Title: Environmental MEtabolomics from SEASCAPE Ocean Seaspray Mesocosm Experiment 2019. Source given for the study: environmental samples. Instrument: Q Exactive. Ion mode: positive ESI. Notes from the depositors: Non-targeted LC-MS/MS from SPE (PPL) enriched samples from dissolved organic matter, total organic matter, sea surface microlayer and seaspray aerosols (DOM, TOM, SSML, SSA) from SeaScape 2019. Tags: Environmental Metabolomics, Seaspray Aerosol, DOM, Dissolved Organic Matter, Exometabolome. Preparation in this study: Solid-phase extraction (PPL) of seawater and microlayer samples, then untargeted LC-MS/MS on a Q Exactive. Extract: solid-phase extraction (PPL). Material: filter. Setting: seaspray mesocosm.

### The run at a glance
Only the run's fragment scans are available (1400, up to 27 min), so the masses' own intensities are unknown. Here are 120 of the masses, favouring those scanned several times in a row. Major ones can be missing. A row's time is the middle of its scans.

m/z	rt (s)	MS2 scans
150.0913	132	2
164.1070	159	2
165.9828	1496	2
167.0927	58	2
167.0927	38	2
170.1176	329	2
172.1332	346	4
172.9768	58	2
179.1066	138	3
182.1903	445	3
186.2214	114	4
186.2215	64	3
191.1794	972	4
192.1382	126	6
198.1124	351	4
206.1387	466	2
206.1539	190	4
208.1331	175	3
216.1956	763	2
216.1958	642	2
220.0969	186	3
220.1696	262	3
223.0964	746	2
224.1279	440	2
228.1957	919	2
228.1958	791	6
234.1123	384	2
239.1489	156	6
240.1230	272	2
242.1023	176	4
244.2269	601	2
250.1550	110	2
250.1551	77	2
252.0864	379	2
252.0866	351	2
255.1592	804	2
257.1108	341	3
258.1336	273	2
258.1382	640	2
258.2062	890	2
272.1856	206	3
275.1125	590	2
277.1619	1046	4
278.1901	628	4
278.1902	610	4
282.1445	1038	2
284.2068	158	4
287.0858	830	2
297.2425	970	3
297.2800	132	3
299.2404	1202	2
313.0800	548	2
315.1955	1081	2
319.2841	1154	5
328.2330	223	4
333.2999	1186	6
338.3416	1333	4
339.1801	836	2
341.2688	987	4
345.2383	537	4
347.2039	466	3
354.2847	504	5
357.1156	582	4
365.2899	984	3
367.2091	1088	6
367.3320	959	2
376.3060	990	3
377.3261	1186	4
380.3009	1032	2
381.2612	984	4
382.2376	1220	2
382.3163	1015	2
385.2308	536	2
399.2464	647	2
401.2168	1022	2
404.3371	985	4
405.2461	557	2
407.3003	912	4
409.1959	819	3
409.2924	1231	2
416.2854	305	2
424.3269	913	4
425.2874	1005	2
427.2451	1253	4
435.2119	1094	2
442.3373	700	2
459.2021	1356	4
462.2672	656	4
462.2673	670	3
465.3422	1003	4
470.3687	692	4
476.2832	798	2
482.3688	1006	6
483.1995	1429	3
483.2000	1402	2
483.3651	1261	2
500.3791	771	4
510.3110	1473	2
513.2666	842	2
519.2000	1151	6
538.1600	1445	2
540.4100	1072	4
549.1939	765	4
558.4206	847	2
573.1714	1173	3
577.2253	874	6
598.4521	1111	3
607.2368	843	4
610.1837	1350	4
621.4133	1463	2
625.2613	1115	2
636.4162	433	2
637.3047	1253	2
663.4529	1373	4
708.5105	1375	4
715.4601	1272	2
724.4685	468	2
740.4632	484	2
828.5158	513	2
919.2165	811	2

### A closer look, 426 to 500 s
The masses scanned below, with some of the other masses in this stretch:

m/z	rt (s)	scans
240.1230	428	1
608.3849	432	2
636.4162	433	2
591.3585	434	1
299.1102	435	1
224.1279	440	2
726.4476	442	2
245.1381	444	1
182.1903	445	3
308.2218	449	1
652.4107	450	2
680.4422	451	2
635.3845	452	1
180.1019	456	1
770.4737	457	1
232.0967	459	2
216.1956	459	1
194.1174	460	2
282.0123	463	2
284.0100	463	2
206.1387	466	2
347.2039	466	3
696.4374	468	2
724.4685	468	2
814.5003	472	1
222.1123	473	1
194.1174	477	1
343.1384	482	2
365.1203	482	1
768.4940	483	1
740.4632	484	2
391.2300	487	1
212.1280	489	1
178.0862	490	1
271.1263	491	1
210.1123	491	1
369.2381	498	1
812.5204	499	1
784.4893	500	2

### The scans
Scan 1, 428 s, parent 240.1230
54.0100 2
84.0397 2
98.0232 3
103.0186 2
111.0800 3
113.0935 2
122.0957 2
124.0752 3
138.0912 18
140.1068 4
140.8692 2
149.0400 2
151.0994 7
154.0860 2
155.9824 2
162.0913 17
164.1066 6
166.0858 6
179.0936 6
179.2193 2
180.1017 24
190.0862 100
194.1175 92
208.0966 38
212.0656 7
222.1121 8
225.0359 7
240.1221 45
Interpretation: Likely formula C12H17NO4 ([M+H]+, ion C12H18NO4+).
Peak formulas, by exact mass:
138.0912: C8H12NO+
162.0913: C10H12NO+ (loss of C2H6O3)
164.1066: C10H14NO+ (loss of C2H4O3)
166.0858: C9H12NO2+ (loss of C3H6O2)
180.1017: C10H14NO2+ (loss of C2H4O2)
190.0862: C11H12NO2+
194.1175: C11H16NO2+ (loss of CH2O2)
208.0966: C11H14NO3+ (loss of CH4O)
222.1121: C12H16NO3+ (loss of H2O)
240.1221: precursor

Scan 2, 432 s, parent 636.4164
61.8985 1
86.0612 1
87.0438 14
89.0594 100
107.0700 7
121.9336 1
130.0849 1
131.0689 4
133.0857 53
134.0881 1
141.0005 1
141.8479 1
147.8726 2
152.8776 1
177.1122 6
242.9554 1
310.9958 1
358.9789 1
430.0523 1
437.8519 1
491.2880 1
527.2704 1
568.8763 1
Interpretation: Likely formula C28H58O14 ([M+NH4]+, ion C28H62NO14+). Likely class: Organooxygen compounds.
Peak formulas, by exact mass:
87.0438: C4H7O2+
89.0594: C4H9O2+
107.0700: C4H11O3+
133.0857: C6H13O3+
177.1122: C8H17O4+
Candidates for C28H58O14 [M+NH4]+, with the chance of each:
CCOCCOCCOCCOCCOCCOCCOCCOCCOCCOCCOCCOCCOCCO, p=0.19
OCCOCCOCCOCCOCCOCCOCCCCOCCOCCOCCOCCOCCOCCO (in silico), p=0.13
none of these, p=0.68

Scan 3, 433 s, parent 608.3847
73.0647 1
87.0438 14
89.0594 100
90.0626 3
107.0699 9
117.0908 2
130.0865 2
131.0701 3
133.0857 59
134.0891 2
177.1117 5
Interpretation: [M+NH4]+ of C26H54O14. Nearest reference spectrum HO-PEG13-OH, C(COCCOCCOCCOCCOCCOCCOCCOCCOCCO)OCCOCCOCCO; the fit is partial, so an isomer is as likely.
Peak formulas, by exact mass:
73.0647: C4H9O+
87.0438: C4H7O2+
89.0594: C4H9O2+
117.0908: C6H13O2+
133.0857: C6H13O3+
177.1117: C8H17O4+

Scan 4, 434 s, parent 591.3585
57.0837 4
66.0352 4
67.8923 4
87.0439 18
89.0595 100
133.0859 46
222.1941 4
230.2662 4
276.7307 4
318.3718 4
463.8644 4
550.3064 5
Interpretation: Appears at about the same time as scan 3, and the two masses fit one molecule, C26H54O14, as [M+NH4]+ there and [M+H]+ here. [M+H]+ of C26H54O14: HO-PEG13-OH, OCCOCCOCCOCCOCCOCCOCCOCCOCCOCCOCCOCCOCCO.
Peak formulas, by exact mass:
87.0439: C4H7O2+
89.0595: C4H9O2+ (*CCOCCO)
133.0859: C6H13O3+ (*CCOCCOCCO)
Candidates for C26H54O14 [M+H]+, with the chance of each:
HO-PEG13-OH, OCCOCCOCCOCCOCCOCCOCCOCCOCCOCCOCCOCCOCCO, p=0.94
none of these, p=0.06

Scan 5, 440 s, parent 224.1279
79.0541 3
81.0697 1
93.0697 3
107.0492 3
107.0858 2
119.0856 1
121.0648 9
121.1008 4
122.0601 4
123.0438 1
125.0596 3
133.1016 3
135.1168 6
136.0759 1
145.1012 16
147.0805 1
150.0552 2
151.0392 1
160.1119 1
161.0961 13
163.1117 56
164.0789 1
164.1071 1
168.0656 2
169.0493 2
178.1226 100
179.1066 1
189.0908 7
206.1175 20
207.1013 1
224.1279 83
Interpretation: The ion is C12H18NO3+.
Peak formulas, by exact mass:
121.0648: C8H9O+
135.1168: C10H15+ (loss of C2H3NO3)
145.1012: C11H13+ (loss of CH5NO3)
161.0961: C11H13O+ (loss of CH5NO2)
163.1117: C11H15O+ (loss of CH3NO2)
178.1226: C11H16NO+ (loss of CH2O2)
189.0908: C12H13O2+ (loss of H2O + NH3)
206.1175: C12H16NO2+ (loss of H2O)
224.1279: precursor

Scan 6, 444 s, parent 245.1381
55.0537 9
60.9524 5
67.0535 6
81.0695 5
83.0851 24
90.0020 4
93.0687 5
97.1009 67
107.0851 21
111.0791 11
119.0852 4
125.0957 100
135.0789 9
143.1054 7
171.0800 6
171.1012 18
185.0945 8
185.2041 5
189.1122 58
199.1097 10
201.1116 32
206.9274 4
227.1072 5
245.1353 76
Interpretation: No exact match. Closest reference: Diethyl 2-methyl-3-oxosuccinate, CCOC(=O)C(=O)C(C)C(=O)OCC ([M+H]+ 203.0914), shifted by +42.0470 (+C3H6). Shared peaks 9, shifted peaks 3. Likely C12H20O5, observed as [M+H]+. Treat the relationship as a lead only.
Peak formulas, by exact mass:
55.0537: C4H7+
67.0535: C5H7+
81.0695: C6H9+
83.0851: C6H11+
97.1009: C7H13+
107.0851: C8H11+
125.0957: C8H13O+
171.1012: C9H15O3+ (loss of C3H6O2)
189.1122: C9H17O4+ (loss of C3H4O)
245.1353: precursor

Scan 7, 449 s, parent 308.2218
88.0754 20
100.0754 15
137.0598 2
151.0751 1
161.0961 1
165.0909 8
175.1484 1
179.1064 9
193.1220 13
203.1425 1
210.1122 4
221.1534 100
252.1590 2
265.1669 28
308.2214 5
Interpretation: Likely formula C18H29NO3 ([M+H]+, ion C18H30NO3+).
Peak formulas, by exact mass:
88.0754: C4H10NO+
100.0754: C5H10NO+
165.0909: C10H13O2+
179.1064: C11H15O2+
193.1220: C12H17O2+
210.1122: C11H16NO3+ (loss of C7H14)
221.1534: C14H21O2+ (loss of C4H9NO)
265.1669: C15H23NO3+•
308.2214: precursor

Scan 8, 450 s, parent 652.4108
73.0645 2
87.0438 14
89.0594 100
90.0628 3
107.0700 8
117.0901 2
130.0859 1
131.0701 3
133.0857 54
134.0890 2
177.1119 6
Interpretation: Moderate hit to HO-PEG14-OH, OCCOCCOCCOCCOCCOCCOCCOCCOCCOCCOCCOCCOCCOCCO; C28H58O15 as [M+NH4]+. The formula is firmer than the structure.
Peak formulas, by exact mass:
73.0645: C4H9O+
87.0438: C4H7O2+
89.0594: C4H9O2+
117.0901: C6H13O2+
131.0701: C6H11O3+
133.0857: C6H13O3+
177.1119: C8H17O4+

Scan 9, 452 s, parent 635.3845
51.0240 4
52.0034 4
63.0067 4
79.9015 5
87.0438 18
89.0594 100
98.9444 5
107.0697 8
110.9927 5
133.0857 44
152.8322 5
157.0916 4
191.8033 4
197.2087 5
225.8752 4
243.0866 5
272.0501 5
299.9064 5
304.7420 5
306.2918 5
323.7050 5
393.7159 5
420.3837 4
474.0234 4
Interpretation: Appears at about the same time as scan 8, and together they fit one molecule, C28H58O15, as [M+NH4]+ there and [M+H]+ here. [M+H]+ of C28H58O15, probably HO-PEG14-OH, OCCOCCOCCOCCOCCOCCOCCOCCOCCOCCOCCOCCOCCOCCO. This scan alone may not settle the call.
Peak formulas, by exact mass:
87.0438: C4H7O2+
89.0594: C4H9O2+ (*CCOCCO)
107.0697: C4H11O3+ (*OCCOCCO)
133.0857: C6H13O3+ (*CCOCCOCCO)
243.0866: C11H15O6+
Candidates for C28H58O15 [M+H]+, with the chance of each:
HO-PEG14-OH, OCCOCCOCCOCCOCCOCCOCCOCCOCCOCCOCCOCCOCCOCCO, p=0.77
none of these, p=0.23

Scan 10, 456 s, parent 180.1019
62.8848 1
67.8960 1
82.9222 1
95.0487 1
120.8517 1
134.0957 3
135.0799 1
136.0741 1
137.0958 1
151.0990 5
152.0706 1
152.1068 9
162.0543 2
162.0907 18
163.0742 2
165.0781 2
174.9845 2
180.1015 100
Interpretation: Likely formula C10H13NO2 ([M+H]+, ion C10H14NO2+).
Peak formulas, by exact mass:
95.0487: C6H7O+ (loss of C4H7NO)
134.0957: C9H12N+ (loss of CH2O2)
135.0799: C9H11O+ (loss of CH3NO)
137.0958: C9H13O+ (loss of HNCO)
151.0990: C9H13NO+•
152.0706: C8H10NO2+ (loss of C2H4)
152.1068: C9H14NO+ (loss of CO)
162.0907: C10H12NO+ (loss of H2O)
163.0742: C10H11O2+ (loss of NH3)
165.0781: C9H11NO2+•
180.1015: precursor

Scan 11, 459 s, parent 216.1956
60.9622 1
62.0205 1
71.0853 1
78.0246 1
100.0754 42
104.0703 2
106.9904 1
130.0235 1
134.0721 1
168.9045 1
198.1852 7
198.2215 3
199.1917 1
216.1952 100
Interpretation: Likely formula C12H25NO2 ([M+H]+, ion C12H26NO2+).
Peak formulas, by exact mass:
100.0754: C5H10NO+
104.0703: C4H10NO2+
198.1852: C12H24NO+ (loss of H2O)
216.1952: precursor

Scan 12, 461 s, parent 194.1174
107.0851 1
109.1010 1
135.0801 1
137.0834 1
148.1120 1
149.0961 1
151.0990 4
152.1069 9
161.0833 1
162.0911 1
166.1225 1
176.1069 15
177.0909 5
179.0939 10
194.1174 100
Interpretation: Likely formula C11H15NO2 ([M+H]+, ion C11H16NO2+).
Peak formulas, by exact mass:
107.0851: C8H11+ (loss of C3H5NO2)
109.1010: C8H13+ (loss of C3H3NO2)
135.0801: C9H11O+ (loss of C2H5NO)
148.1120: C10H14N+ (loss of CH2O2)
149.0961: C10H13O+ (loss of CH3NO)
151.0990: C9H13NO+•
152.1069: C9H14NO+ (loss of C2H2O)
162.0911: C10H12NO+ (loss of CH4O)
166.1225: C10H16NO+ (loss of CO)
176.1069: C11H14NO+ (loss of H2O)
177.0909: C11H13O2+ (loss of NH3)
179.0939: C10H13NO2+•
194.1174: precursor

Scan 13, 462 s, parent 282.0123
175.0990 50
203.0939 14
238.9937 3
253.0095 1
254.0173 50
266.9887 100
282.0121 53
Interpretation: Likely formula C12H12BrNO2 ([M+H]+, ion C12H13BrNO2+).
Peak formulas, by exact mass:
175.0990: C11H13NO+•
203.0939: C12H13NO2+•
254.0173: C11H13BrNO+ (loss of CO)
266.9887: C11H10BrNO2+•
282.0121: precursor

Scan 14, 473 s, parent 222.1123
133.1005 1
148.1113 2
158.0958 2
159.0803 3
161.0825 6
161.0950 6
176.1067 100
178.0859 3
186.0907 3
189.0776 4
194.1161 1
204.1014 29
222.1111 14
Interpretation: Likely formula C12H15NO3 ([M+H]+, ion C12H16NO3+).
Peak formulas, by exact mass:
161.0950: C11H13O+ (loss of CH3NO2)
176.1067: C11H14NO+ (loss of CH2O2)
204.1014: C12H14NO2+ (loss of H2O)
222.1111: precursor

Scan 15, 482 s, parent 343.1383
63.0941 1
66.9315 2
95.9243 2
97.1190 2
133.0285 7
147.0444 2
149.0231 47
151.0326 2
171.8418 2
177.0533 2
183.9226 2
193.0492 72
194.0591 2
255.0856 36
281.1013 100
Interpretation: Likely formula C16H22O8 ([M+H]+, ion C16H23O8+). Likely class: Benzene and substituted derivatives.
Peak formulas, by exact mass:
133.0285: C8H5O2+
149.0231: C8H5O3+
193.0492: C10H9O4+
255.0856: C12H15O6+ (loss of C4H8O2)
281.1013: C14H17O6+ (loss of C2H6O2)
Candidates for C16H22O8 [M+H]+, with the chance of each:
bis[2-(2-hydroxyethoxy)ethyl] benzene-1,3-dicarboxylate, O=C(OCCOCCO)c1cccc(C(=O)OCCOCCO)c1, p=0.11
bis[2-(2-hydroxyethoxy)ethyl] benzene-1,4-dicarboxylate, O=C(OCCOCCO)c1ccc(C(=O)OCCOCCO)cc1, p=0.10
none of these, p=0.79

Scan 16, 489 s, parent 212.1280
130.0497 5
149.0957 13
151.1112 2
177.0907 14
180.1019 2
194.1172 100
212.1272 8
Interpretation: Likely formula C11H17NO3 ([M+H]+, ion C11H18NO3+).
Peak formulas, by exact mass:
130.0497: C5H8NO3+ (loss of C6H10)
149.0957: C10H13O+ (loss of CH5NO2)
177.0907: C11H13O2+ (loss of H2O + NH3)
194.1172: C11H16NO2+ (loss of H2O)
212.1272: precursor
Candidates for C11H17NO3 [M+H]+, with the chance of each:
5-(2-amino-1-hydroxy-3-methylbutyl)benzene-1,3-diol, CC(C)C(N)C(O)c1cc(O)cc(O)c1, p=0.13
Methoxamine, COc1ccc(OC)c(C(O)C(C)N)c1, p=0.08
none of these, p=0.79

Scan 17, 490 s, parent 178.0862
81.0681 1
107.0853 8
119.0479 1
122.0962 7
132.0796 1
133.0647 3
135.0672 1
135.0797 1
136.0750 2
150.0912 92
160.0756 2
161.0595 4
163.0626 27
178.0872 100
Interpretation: The ion is C10H12NO2+.
Peak formulas, by exact mass:
107.0853: C8H11+ (loss of C2HNO2)
122.0962: C8H12N+ (loss of C2O2)
150.0912: C9H12NO+ (loss of CO)
163.0626: C9H9NO2+•
178.0872: precursor

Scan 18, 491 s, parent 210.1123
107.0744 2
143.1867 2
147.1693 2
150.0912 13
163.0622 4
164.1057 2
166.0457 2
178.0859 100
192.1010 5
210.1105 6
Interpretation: Likely formula C11H15NO3 ([M+H]+, ion C11H16NO3+).
Peak formulas, by exact mass:
150.0912: C9H12NO+ (loss of C2H4O2)
178.0859: C10H12NO2+ (loss of CH4O)
192.1010: C11H14NO2+ (loss of H2O)
210.1105: precursor

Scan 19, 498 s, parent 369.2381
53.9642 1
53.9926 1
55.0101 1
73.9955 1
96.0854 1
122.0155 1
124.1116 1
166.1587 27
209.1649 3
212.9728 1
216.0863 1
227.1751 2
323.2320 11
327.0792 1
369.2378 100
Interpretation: Ion formula probably C19H33N2O5+.
Peak formulas, by exact mass:
124.1116: C8H14N+
166.1587: C11H20N+
209.1649: C12H21N2O+
227.1751: C12H23N2O2+
323.2320: C18H31N2O3+ (loss of CH2O2)
369.2378: precursor

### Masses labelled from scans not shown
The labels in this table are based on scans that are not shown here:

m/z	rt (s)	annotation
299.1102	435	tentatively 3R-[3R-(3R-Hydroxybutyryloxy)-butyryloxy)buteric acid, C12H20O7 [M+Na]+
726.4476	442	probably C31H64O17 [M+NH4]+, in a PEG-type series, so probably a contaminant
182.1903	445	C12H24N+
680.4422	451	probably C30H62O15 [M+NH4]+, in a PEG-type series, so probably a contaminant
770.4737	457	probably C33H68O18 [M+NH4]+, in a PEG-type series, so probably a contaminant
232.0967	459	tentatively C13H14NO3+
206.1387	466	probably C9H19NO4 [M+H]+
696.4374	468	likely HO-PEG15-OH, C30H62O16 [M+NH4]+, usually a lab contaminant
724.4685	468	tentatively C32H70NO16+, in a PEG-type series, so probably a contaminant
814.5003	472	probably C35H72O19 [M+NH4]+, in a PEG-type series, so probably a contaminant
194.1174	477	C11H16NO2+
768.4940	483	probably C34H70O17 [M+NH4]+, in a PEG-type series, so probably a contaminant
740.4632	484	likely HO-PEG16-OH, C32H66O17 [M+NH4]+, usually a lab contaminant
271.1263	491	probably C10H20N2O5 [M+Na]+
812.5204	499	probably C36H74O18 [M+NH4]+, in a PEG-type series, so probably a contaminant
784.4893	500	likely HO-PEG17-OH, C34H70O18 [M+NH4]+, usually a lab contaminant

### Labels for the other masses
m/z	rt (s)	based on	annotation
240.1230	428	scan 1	probably C12H17NO4 [M+H]+
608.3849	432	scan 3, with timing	probably [M+NH4]+ of the molecule that gives 591.3585 (HO-PEG13-OH), usually a lab contaminant
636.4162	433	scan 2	probably C28H58O14 [M+NH4]+, in a PEG-type series, so probably a contaminant
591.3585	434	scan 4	HO-PEG13-OH, C26H54O14 [M+H]+, usually a lab contaminant
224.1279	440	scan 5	C12H18NO3+
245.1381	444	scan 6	probably C12H20O5 [M+H]+
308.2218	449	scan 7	probably C18H29NO3 [M+H]+
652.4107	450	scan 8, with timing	probably [M+NH4]+ of the molecule that gives 635.3845 (likely HO-PEG14-OH), usually a lab contaminant
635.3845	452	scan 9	likely HO-PEG14-OH, C28H58O15 [M+H]+, usually a lab contaminant
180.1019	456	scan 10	probably C10H13NO2 [M+H]+
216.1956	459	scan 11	probably C12H25NO2 [M+H]+
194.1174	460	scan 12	probably C11H15NO2 [M+H]+
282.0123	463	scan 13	probably C12H12BrNO2 [M+H]+
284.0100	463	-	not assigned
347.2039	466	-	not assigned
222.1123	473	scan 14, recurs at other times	probably C12H15NO3 [M+H]+ (perhaps background, or a peak's tail)
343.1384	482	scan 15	probably C16H22O8 [M+H]+
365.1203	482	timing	probably [M+Na]+ of the molecule that gives 343.1384 (C16H22O8)
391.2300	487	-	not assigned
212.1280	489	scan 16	probably C11H17NO3 [M+H]+
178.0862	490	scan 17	C10H12NO2+
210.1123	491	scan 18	probably C11H15NO3 [M+H]+
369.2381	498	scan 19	tentatively C19H33N2O5+

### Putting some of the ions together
- At 434 s, 2 masses probably come from one molecule, HO-PEG13-OH (C26H54O14), usually a lab contaminant: 591.3585 [M+H]+ and 608.3849 [M+NH4]+.
- At 452 s, 2 masses probably come from one molecule, likely HO-PEG14-OH (C28H58O15), usually a lab contaminant: 635.3845 [M+H]+ and 652.4107 [M+NH4]+.
- At 482 s, 2 masses probably come from one molecule, C16H22O8: 343.1384 [M+H]+ and 365.1203 [M+Na]+.